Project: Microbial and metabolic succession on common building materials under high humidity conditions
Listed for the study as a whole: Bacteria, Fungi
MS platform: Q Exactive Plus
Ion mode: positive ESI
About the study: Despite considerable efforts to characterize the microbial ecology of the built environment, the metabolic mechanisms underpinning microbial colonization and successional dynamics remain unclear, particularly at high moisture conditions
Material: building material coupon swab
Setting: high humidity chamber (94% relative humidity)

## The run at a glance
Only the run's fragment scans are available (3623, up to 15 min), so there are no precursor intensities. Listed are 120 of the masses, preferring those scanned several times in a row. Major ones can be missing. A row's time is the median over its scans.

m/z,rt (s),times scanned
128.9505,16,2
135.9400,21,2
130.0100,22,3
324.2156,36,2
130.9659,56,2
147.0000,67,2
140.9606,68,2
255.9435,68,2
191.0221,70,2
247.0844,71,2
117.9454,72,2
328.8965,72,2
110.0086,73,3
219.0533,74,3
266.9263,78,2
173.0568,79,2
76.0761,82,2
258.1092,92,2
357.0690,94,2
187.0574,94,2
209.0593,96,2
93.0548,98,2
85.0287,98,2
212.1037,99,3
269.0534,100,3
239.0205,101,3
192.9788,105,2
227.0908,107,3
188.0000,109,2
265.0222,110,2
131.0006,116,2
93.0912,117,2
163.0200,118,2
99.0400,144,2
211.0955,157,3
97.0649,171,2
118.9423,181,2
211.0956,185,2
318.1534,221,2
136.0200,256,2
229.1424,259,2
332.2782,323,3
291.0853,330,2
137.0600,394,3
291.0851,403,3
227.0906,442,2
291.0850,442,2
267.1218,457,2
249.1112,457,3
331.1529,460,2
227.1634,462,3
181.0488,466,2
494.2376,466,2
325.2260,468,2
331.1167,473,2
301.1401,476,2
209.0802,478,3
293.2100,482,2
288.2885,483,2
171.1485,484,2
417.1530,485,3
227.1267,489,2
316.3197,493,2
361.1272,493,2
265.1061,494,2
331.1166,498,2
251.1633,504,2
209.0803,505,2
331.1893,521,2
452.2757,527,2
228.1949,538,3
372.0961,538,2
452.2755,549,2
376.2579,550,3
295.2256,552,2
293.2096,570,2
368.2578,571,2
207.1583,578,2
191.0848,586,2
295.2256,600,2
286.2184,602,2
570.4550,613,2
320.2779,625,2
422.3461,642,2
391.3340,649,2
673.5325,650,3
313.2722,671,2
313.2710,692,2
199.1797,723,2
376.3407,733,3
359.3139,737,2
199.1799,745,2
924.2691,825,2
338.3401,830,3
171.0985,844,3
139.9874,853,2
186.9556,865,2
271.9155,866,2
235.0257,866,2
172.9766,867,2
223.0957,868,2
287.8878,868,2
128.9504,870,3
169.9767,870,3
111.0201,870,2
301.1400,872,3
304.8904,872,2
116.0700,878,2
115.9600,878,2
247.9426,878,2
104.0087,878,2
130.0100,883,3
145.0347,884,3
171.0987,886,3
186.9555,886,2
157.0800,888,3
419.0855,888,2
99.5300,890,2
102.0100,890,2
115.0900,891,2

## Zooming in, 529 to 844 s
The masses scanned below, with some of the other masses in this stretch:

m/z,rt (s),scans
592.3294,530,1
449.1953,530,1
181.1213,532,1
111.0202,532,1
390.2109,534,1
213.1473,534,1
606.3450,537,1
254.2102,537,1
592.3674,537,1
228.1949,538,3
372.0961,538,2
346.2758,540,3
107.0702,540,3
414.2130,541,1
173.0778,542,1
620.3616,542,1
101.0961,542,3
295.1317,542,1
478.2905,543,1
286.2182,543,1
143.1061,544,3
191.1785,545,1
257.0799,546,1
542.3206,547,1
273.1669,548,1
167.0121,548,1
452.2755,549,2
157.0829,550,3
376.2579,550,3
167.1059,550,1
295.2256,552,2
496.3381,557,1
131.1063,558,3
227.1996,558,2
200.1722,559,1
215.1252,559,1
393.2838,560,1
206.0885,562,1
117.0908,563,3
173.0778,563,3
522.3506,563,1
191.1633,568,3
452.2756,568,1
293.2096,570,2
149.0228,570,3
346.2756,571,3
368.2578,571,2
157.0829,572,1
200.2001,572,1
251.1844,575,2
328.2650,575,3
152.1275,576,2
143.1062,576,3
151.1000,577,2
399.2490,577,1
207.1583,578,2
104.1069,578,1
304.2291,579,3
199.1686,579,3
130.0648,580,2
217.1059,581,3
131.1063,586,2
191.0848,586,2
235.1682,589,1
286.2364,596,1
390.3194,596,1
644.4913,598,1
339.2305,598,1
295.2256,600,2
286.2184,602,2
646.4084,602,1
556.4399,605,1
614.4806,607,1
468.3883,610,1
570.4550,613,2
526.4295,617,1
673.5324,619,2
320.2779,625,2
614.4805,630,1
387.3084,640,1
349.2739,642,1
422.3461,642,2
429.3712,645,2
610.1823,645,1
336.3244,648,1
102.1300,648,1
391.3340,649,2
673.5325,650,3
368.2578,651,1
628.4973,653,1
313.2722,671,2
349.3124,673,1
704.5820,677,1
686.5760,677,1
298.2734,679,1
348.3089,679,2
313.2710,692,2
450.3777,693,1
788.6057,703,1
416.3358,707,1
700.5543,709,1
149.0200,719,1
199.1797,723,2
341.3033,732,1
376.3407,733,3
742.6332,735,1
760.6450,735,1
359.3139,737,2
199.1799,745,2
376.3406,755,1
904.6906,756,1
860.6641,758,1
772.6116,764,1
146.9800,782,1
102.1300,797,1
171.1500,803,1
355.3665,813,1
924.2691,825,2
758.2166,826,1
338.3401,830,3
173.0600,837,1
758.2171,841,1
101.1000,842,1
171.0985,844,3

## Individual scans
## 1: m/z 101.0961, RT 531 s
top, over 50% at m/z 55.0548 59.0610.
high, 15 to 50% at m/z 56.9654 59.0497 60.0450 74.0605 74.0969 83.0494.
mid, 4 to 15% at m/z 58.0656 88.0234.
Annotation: Likely formula C6H12O ([M+H]+, ion C6H13O+). Much of the strong signal is not assigned to this ion.

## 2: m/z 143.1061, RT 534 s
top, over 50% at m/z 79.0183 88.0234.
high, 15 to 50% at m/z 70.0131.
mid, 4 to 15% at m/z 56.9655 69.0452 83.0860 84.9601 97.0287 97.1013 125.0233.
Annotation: Likely formula C8H14O2 ([M+H]+, ion C8H15O2+). Much of the strong signal is not assigned to this ion.

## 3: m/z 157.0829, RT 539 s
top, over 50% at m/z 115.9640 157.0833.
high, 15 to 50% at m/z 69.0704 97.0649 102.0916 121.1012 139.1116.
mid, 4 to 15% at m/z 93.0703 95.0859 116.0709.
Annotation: Ion formula C6H14NaO3+; adduct and structure open. This ion alone may not settle the call.

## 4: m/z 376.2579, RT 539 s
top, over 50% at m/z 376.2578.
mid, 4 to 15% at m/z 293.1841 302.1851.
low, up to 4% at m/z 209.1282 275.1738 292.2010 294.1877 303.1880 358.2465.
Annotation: Likely CC(C)(C)C(=O)Nc1cc(NC(=O)C(C)(C)C)cc(NC(=O)C(C)(C)C)c1 (C21H33N3O3, [M+H]+). Estimated probability 0.76.
Possible structures for C21H33N3O3 [M+H]+ (probability):
0.76 CC(C)(C)C(=O)Nc1cc(NC(=O)C(C)(C)C)cc(NC(=O)C(C)(C)C)c1
0.24 other
Annotated peaks:
376.2578: C21H34N3O3+ (precursor)
358.2465: C21H32N3O2+
302.1851: C17H24N3O2+
293.1841: C16H25N2O3+
292.2010: C16H26N3O2+ from *Nc1cc(NC(=O)C(C)(C)C)cc(NC(=O)C(C)(C)C)c1
275.1738: C16H23N2O2+ from *c1cc(NC(=O)C(C)(C)C)cc(NC(=O)C(C)(C)C)c1
209.1282: C11H17N2O2+

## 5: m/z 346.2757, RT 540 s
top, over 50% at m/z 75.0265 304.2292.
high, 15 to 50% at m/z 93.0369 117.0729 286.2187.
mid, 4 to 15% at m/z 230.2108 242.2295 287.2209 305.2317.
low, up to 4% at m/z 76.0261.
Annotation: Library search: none. Ranked ion formulas (unconfirmed): C19H40NO2S+ 0.21. Precursor loses C3H6 to 304.2292.

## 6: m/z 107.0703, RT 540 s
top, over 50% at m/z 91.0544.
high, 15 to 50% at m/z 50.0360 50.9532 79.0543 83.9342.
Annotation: Ion formula C4H11O3+; adduct and structure open. A better scan would help confirm this. Much of the strong signal is not assigned to this ion.

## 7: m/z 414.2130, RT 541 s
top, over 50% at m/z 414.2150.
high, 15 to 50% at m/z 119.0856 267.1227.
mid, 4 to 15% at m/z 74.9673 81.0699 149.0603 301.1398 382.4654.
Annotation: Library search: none. No confident formula. Small ions: 119.0856 C9H11+, 81.0699 C6H9+.

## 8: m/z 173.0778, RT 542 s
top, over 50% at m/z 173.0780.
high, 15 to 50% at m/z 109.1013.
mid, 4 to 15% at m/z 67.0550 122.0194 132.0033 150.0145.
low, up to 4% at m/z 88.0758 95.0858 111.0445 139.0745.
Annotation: Tentative composition C6H14NaO4+. A better scan would help confirm this.

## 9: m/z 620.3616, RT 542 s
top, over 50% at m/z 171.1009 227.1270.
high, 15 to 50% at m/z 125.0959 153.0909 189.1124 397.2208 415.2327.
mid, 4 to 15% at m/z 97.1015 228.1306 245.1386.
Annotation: Tentative composition C30H54NO12+.
Annotated peaks:
415.2327: C21H35O8+
397.2208: C21H33O7+
245.1386: C12H21O5+
227.1270: C12H19O4+
189.1124: C9H17O4+
171.1009: C9H15O3+
153.0909: C9H13O2+
125.0959: C8H13O+
97.1015: C7H13+

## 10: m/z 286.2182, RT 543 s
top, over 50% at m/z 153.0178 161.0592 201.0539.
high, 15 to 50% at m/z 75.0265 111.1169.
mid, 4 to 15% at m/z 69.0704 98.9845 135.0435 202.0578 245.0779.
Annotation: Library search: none. No confident formula. Small ions: 111.1169 C8H15+, 69.0704 C5H9+.

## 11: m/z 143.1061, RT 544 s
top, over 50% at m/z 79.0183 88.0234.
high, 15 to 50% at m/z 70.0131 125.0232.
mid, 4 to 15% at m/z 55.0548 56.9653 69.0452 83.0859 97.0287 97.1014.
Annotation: Likely formula C8H14O2 ([M+H]+, ion C8H15O2+). Much of the strong signal is not assigned to this ion.

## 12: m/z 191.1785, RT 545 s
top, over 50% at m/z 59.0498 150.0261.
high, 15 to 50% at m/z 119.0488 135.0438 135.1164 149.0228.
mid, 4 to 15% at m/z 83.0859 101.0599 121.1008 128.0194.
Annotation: Tentative composition C14H23+. A better scan would help confirm this. Much of the strong signal is not assigned to this ion.

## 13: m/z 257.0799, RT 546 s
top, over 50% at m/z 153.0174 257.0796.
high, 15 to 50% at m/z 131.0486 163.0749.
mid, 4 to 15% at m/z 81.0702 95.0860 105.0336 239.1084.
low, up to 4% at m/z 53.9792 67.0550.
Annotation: Likely Pinocembrin, O=C1CC(c2ccccc2)Oc2cc(O)cc(O)c21 (C15H12O4, [M+H]+). Estimated probability 0.80. Class: Flavonoids.
Possible structures for C15H12O4 [M+H]+ (probability):
0.80 Pinocembrin, O=C1CC(c2ccccc2)Oc2cc(O)cc(O)c21
0.06 Pinocembrin chalcone, O=C(C=Cc1ccccc1)c1c(O)cc(O)cc1O
0.14 other
Annotated peaks:
257.0796: C15H13O4+ (precursor)
153.0174: C7H5O4+
131.0486: C9H7O+
105.0336: C7H5O+ benzoyl
67.0550: C5H7+

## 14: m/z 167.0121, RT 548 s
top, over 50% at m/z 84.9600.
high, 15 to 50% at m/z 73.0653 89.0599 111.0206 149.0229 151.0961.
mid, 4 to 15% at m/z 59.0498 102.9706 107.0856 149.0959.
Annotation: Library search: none. No confident formula. Small ions: 59.0498 C3H7O+.

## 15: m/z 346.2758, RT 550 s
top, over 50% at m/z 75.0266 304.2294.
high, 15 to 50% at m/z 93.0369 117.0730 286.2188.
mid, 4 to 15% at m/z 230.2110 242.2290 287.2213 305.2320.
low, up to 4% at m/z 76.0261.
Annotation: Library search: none. Ranked ion formulas (unconfirmed): C19H40NO2S+ 0.26. Precursor loses C3H6 to 304.2294.

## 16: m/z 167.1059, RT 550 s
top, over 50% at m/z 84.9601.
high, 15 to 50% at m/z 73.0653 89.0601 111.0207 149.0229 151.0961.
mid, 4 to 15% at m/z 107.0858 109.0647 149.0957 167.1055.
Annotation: Likely formula C10H14O2 ([M+H]+, ion C10H15O2+). Much of the strong signal is not assigned to this ion.

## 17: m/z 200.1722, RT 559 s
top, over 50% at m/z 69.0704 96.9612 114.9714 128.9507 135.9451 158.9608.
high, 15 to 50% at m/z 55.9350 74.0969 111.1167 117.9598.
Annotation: Tentative composition C12H23O2+. The selected precursor is its M+1 isotope peak.

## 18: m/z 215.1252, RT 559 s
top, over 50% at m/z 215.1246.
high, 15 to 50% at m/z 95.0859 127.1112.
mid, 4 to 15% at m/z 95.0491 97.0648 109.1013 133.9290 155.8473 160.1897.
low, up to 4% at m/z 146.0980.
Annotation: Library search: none. No confident formula.

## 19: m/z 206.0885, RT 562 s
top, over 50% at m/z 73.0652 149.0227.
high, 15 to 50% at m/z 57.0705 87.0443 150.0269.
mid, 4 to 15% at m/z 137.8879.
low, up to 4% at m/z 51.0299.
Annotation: [M+H-H2O]+ of C12H14O4; best candidate, uncertain: Monobutyl phthalate, CCCCOC(=O)c1ccccc1C(=O)O. The selected precursor is its M+1 isotope peak. Estimated probability 0.62.

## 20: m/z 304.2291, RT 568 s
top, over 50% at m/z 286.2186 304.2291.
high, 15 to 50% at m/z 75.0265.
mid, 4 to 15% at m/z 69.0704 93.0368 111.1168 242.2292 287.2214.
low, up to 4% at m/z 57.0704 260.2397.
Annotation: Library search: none. Ranked ion formulas (unconfirmed): C16H34NO2S+ 0.56. If right, neutral C16H33NO2S, [M+H]+. Assuming C16H34NO2S+: peaks explained: 286.2186 C16H32NOS+, 260.2397 C15H34NS+, 111.1168 C8H15+, 93.0368 C3H9OS+, 75.0265 C3H7S+, 69.0704 C5H9+. Precursor loses H2O to 286.2186.

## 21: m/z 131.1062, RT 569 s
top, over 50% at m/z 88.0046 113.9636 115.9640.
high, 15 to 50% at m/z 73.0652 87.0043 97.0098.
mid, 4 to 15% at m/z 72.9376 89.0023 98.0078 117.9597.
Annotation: Likely formula C7H14O2 ([M+H]+, ion C7H15O2+). Much of the strong signal is not assigned to this ion.

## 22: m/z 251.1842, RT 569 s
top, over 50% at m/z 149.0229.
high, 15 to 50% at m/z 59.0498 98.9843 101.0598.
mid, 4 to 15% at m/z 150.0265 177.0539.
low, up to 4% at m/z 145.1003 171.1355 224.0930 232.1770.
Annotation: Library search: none. No confident formula. Small ions: 59.0498 C3H7O+.

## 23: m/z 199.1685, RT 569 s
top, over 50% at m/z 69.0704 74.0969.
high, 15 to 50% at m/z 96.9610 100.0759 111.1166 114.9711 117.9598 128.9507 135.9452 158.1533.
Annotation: Ion formula C12H23O2+; adduct and structure open. Much of the strong signal is not assigned to this ion.

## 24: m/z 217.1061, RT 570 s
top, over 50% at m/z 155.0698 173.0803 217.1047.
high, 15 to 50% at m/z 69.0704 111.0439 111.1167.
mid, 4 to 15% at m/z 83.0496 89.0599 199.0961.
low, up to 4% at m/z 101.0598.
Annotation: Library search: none. Ranked ion formulas (unconfirmed): C10H17O5+ 0.81. If right, neutral C10H16O5, [M+H]+. Assuming C10H17O5+: peaks explained: 199.0961 C10H15O4+, 173.0803 C8H13O4+, 155.0698 C8H11O3+, 111.1167 C8H15+, 111.0439 C6H7O2+, 101.0598 C5H9O2+, 89.0599 C4H9O2+, 83.0496 C5H7O+, 69.0704 C5H9+.

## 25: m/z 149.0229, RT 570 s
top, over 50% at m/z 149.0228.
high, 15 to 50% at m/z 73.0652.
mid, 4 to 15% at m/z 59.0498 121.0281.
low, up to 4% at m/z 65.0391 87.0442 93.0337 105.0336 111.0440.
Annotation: Ion formula C8H5O3+; adduct and structure open. Possibly formed in the source.

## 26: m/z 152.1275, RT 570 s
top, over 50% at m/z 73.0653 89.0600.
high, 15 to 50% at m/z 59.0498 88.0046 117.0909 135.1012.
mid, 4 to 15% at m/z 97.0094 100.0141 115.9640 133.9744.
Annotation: [M+NH4]+ of C6H14O3; best candidate, uncertain: 2-(2-Ethoxyethoxy)ethanol, CCOCCOCCO. Estimated probability 0.64. Class: Organooxygen compounds.
Possible structures for C6H14O3 [M+NH4]+ (probability):
0.64 2-(2-Ethoxyethoxy)ethanol, CCOCCOCCO
0.36 other
Annotated peaks:
135.1012: C6H15O3+
117.0909: C6H13O2+
89.0600: C4H9O2+
73.0653: C4H9O+
59.0498: C3H7O+

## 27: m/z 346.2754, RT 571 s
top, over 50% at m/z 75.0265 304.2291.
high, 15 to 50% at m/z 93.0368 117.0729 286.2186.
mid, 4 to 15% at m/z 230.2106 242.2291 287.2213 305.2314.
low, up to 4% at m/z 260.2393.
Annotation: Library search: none. Ranked ion formulas (unconfirmed): C19H40NO2S+ 0.11. Precursor loses C3H6 to 304.2291.

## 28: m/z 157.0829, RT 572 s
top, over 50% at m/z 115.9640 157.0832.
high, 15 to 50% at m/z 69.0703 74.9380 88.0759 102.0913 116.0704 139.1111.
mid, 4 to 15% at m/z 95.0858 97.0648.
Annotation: Ion formula C6H14NaO3+; adduct and structure open. This ion alone may not settle the call. Much of the strong signal is not assigned to this ion.

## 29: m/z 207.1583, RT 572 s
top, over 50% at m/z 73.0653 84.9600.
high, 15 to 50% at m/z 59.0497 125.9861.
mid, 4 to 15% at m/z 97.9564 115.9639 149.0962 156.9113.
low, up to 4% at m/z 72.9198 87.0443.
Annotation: Likely formula C10H22O4 ([M+H]+, ion C10H23O4+). Estimated probability 0.89. Class: Organooxygen compounds. A better scan would help confirm this.
Possible structures for C10H22O4 [M+H]+ (probability):
0.39 COCC(C)OCC(C)OCC(C)O
0.09 2-[2-(2-methoxypropoxy)propoxy]propan-1-ol, COC(C)COC(C)COC(C)CO
0.03 2-[1-(1-methoxypropan-2-yloxy)propan-2-yloxy]propan-1-ol, COCC(C)OCC(C)OC(C)CO
0.03 1-[1-(2-methoxypropoxy)propan-2-yloxy]propan-2-ol, COC(C)COCC(C)OCC(C)O
0.46 other
Annotated peaks:
73.0653: C4H9O+
59.0497: C3H7O+

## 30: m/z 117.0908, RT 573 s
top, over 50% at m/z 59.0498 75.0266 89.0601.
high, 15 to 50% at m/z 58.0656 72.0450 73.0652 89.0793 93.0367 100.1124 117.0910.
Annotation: Tentative composition C6H13O2+. Possibly formed in the source. Much of the strong signal is not assigned to this ion.

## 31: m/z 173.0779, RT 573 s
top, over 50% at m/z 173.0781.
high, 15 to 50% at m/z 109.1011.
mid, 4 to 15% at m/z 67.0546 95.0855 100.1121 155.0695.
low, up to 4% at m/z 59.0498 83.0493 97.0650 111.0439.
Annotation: Tentative composition C6H14NaO4+.

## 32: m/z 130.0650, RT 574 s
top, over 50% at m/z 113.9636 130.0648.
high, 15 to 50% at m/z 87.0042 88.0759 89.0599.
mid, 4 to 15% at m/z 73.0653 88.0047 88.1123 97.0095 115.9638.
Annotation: Tentative composition C9H8N+. This spectrum alone may not be enough to confirm it.

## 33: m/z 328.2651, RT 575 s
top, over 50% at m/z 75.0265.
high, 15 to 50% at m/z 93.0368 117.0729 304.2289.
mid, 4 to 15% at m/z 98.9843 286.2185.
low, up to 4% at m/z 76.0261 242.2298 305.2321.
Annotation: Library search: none. Ranked ion formulas (unconfirmed): C19H38NOS+ 0.36. Precursor loses C3H6 to 286.2185.

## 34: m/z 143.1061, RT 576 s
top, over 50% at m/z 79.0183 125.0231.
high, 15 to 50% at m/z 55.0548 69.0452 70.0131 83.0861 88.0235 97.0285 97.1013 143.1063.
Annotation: Likely formula C8H14O2 ([M+H]+, ion C8H15O2+). Much of the strong signal is not assigned to this ion.

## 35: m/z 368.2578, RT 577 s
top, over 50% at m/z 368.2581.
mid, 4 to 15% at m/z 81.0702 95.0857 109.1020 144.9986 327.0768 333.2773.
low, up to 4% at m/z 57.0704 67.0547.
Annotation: Tentative composition C24H34NO2+. A better scan would help confirm this. Estimated probability 0.73.
Annotated peaks:
368.2581: C24H34NO2+ (precursor)
109.1020: C8H13+
95.0857: C7H11+
81.0702: C6H9+
67.0547: C5H7+
57.0704: C4H9+

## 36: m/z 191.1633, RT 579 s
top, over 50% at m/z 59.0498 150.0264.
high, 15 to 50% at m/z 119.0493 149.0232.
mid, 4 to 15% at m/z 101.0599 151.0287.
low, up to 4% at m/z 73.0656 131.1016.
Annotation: Tentative composition C10H23O3+. Much of the strong signal is not assigned to this ion.

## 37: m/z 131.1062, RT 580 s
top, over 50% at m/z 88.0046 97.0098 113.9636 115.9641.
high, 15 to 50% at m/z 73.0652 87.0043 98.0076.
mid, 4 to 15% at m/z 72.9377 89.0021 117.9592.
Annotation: Likely formula C7H14O2 ([M+H]+, ion C7H15O2+). Much of the strong signal is not assigned to this ion.

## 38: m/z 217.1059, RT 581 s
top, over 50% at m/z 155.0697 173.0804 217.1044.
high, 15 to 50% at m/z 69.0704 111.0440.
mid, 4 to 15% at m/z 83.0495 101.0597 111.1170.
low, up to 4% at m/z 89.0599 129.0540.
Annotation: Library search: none. Ranked ion formulas (unconfirmed): C10H17O5+ 0.80. If right, neutral C10H16O5, [M+H]+. Assuming C10H17O5+: fragment formulas: 173.0804 C8H13O4+, 155.0697 C8H11O3+, 129.0540 C6H9O3+, 111.1170 C8H15+, 111.0440 C6H7O2+, 101.0597 C5H9O2+, 89.0599 C4H9O2+, 83.0495 C5H7O+, 69.0704 C5H9+.

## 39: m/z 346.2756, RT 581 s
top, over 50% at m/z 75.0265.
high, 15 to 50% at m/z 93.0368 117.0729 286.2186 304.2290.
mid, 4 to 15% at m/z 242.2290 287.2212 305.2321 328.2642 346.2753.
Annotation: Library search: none. Ranked ion formulas (unconfirmed): C19H40NO2S+ 0.29. Precursor loses C3H6 to 304.2290.

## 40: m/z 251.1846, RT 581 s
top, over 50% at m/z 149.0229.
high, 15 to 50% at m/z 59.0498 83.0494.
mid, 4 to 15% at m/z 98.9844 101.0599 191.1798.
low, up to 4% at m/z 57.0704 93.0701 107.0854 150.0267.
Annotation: Tentative composition C12H27O5+. This spectrum alone may not be enough to confirm it. Much of the strong signal is not assigned to this ion.

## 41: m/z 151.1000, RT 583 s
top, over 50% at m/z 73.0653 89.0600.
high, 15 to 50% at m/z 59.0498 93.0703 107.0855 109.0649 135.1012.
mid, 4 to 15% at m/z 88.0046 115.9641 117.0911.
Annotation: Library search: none. No confident formula. Small ions: 109.0649 C7H9O+, 107.0855 C8H11+, 93.0703 C7H9+.

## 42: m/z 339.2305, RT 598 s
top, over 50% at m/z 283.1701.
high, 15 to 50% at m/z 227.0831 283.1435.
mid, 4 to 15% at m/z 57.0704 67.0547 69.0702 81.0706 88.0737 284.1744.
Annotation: Tentative composition C23H31O2+. Estimated probability 0.58.
Annotated peaks:
283.1701: C19H23O2+
81.0706: C6H9+
69.0702: C5H9+
67.0547: C5H7+
57.0704: C4H9+

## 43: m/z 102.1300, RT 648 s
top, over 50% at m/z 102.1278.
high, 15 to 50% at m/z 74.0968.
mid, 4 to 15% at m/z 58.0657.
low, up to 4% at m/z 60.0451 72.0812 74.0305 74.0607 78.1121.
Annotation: Likely formula C6H15N ([M+H]+, ion C6H16N+). Estimated probability 0.87.
Possible structures for C6H15N [M+H]+ (probability):
0.22 Triethylamine, CCN(CC)CC
0.22 hexylamine, CCCCCCN
0.06 methanidyl(pentan-2-yl)azanium, [CH2-][NH2+]C(C)CCC
0.03 N,N-dimethylbutylamine, CCCCN(C)C
0.47 other
Annotated peaks:
102.1278: C6H16N+ (precursor)
74.0968: C4H12N+
72.0812: C4H10N+
58.0657: C3H8N+

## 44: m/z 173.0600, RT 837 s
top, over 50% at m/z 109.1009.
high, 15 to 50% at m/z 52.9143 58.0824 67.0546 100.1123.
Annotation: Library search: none. No confident formula. Small ions: 67.0546 C5H7+.

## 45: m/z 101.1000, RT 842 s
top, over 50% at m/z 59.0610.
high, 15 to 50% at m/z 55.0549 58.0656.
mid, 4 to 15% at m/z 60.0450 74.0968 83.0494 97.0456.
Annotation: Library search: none. No confident formula.

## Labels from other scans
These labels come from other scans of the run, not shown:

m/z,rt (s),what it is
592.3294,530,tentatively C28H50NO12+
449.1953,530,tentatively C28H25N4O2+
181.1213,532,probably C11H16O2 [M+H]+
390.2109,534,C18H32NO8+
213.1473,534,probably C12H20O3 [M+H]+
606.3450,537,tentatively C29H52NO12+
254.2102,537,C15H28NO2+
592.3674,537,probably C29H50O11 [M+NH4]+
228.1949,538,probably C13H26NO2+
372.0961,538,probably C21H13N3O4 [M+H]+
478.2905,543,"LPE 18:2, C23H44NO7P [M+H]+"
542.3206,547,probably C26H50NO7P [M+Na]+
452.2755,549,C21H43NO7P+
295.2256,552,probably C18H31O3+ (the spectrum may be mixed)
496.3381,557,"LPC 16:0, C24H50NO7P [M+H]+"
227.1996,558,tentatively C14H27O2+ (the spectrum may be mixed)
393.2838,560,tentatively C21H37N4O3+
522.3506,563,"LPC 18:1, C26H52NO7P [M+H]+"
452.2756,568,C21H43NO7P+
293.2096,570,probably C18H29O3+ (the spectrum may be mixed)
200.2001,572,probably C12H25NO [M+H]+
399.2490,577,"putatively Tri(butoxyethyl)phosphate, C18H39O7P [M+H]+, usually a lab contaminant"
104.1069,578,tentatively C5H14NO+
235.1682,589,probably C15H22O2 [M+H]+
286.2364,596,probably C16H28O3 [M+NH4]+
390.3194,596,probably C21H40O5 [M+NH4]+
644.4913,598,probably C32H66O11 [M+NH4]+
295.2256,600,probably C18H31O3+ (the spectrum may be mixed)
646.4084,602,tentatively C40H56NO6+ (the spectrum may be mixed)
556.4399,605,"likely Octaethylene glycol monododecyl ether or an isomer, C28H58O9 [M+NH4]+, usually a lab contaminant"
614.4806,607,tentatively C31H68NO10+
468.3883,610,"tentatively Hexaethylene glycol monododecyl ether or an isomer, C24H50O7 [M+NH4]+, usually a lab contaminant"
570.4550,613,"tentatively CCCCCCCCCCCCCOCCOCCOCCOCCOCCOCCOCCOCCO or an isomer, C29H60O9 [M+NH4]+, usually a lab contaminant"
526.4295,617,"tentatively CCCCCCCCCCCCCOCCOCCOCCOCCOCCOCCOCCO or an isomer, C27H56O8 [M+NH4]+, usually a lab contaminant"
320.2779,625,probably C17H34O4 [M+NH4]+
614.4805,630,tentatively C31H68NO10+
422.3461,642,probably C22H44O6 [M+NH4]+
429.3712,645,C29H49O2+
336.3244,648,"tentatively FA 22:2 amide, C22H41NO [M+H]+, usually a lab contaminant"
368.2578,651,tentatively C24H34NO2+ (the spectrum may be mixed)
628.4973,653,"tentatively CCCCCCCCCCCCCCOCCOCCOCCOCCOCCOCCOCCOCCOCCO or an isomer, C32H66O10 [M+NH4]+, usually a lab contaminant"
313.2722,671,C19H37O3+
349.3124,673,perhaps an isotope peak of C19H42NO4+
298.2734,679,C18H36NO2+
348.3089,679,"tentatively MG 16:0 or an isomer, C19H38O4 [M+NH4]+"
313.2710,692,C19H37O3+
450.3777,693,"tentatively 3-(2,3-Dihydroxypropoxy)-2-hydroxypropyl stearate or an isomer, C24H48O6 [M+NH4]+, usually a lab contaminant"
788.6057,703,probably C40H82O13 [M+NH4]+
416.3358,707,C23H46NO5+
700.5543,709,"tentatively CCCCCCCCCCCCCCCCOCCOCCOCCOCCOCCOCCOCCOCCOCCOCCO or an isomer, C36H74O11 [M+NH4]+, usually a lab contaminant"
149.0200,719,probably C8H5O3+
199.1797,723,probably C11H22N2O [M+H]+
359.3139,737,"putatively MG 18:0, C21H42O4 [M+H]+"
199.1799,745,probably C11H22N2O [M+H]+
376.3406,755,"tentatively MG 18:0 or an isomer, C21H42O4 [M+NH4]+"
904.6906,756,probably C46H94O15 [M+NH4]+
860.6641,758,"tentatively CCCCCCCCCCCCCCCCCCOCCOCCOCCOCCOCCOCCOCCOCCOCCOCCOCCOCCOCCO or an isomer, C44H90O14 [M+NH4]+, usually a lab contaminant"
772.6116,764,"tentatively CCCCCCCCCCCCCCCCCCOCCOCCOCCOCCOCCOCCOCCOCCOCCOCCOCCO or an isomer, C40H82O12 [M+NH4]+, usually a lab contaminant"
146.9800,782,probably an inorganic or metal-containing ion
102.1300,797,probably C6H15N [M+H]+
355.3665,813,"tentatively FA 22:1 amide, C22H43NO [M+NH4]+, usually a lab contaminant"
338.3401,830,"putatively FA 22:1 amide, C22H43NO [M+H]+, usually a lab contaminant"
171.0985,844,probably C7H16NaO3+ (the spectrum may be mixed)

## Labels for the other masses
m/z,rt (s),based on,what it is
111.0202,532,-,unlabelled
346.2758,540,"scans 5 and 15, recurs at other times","unlabelled (perhaps background, or a peak's tail)"
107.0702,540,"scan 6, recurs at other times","probably C4H11O3+ (the spectrum may be mixed) (perhaps background, or a peak's tail)"
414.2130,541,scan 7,unlabelled
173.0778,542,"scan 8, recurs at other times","tentatively C6H14NaO4+ (perhaps background, or a peak's tail)"
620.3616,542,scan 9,tentatively C30H54NO12+
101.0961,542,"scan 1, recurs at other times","probably C6H12O [M+H]+ (the spectrum may be mixed) (perhaps background, or a peak's tail)"
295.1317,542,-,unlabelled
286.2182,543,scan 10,unlabelled
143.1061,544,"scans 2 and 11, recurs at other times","probably C8H14O2 [M+H]+ (the spectrum may be mixed) (perhaps background, or a peak's tail)"
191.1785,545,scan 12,tentatively C14H23+ (the spectrum may be mixed)
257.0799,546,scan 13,"likely Pinocembrin, C15H12O4 [M+H]+"
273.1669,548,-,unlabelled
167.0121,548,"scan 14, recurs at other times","unlabelled (perhaps background, or a peak's tail)"
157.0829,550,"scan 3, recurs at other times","probably C6H14NaO3+ (perhaps background, or a peak's tail)"
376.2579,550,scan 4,"likely CC(C)(C)C(=O)Nc1cc(NC(=O)C(C)(C)C)cc(NC(=O)C(C)(C)C)c1, C21H33N3O3 [M+H]+, usually a lab contaminant"
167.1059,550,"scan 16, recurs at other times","probably C10H14O2 [M+H]+ (the spectrum may be mixed) (perhaps background, or a peak's tail)"
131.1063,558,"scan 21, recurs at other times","probably C7H14O2 [M+H]+ (the spectrum may be mixed) (perhaps background, or a peak's tail)"
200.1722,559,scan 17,perhaps an isotope peak of C12H23O2+
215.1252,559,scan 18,unlabelled
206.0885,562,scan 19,perhaps an isotope peak of C12H13O3+
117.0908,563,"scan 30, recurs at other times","tentatively C6H13O2+ (the spectrum may be mixed) (perhaps background, or a peak's tail)"
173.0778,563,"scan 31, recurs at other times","tentatively C6H14NaO4+ (perhaps background, or a peak's tail)"
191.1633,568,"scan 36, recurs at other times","tentatively C10H23O3+ (the spectrum may be mixed) (perhaps background, or a peak's tail)"
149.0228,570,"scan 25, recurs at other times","probably C8H5O3+ (perhaps background, or a peak's tail)"
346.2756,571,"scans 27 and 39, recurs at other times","unlabelled (perhaps background, or a peak's tail)"
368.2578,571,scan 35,tentatively C24H34NO2+
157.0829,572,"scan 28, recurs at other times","probably C6H14NaO3+ (the spectrum may be mixed) (perhaps background, or a peak's tail)"
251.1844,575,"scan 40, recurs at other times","tentatively C12H27O5+ (the spectrum may be mixed) (perhaps background, or a peak's tail)"
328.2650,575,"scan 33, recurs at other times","unlabelled (perhaps background, or a peak's tail)"
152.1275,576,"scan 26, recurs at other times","tentatively 2-(2-Ethoxyethoxy)ethanol, C6H14O3 [M+NH4]+, usually a lab contaminant (perhaps background, or a peak's tail)"
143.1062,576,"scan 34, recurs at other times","probably C8H14O2 [M+H]+ (the spectrum may be mixed) (perhaps background, or a peak's tail)"
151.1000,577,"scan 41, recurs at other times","unlabelled (perhaps background, or a peak's tail)"
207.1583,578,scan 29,probably C10H22O4 [M+H]+
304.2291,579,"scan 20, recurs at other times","unlabelled (perhaps background, or a peak's tail)"
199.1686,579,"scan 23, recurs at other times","probably C12H23O2+ (the spectrum may be mixed) (perhaps background, or a peak's tail)"
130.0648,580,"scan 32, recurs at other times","tentatively C9H8N+ (perhaps background, or a peak's tail)"
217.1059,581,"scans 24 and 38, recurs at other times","unlabelled (perhaps background, or a peak's tail)"
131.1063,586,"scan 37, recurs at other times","probably C7H14O2 [M+H]+ (the spectrum may be mixed) (perhaps background, or a peak's tail)"
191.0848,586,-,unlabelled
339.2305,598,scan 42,tentatively C23H31O2+
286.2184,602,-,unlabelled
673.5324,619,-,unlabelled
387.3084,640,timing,probably [M+H-H2O]+ of the molecule that gives 422.3461 (C22H44O6)
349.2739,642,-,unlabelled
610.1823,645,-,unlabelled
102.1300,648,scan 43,probably C6H15N [M+H]+
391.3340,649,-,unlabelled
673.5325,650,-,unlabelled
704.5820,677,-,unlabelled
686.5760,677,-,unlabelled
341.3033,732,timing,probably [M+H-H2O]+ of the molecule that gives 359.3139 (putatively MG 18:0)
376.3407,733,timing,probably [M+NH4]+ of the molecule that gives 359.3139 (putatively MG 18:0)
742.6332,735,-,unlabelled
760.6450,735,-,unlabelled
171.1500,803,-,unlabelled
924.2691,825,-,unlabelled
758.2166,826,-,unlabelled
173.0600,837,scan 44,unlabelled
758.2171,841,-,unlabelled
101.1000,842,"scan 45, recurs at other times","unlabelled (perhaps background, or a peak's tail)"

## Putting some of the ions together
- At 642 s, 2 masses probably come from one molecule, C22H44O6: 422.3461 [M+NH4]+ and 387.3084 [M+H-H2O]+.
- At 737 s, 3 masses probably come from one molecule, putatively MG 18:0 (C21H42O4): 359.3139 [M+H]+, 376.3407 [M+NH4]+ and 341.3033 [M+H-H2O]+.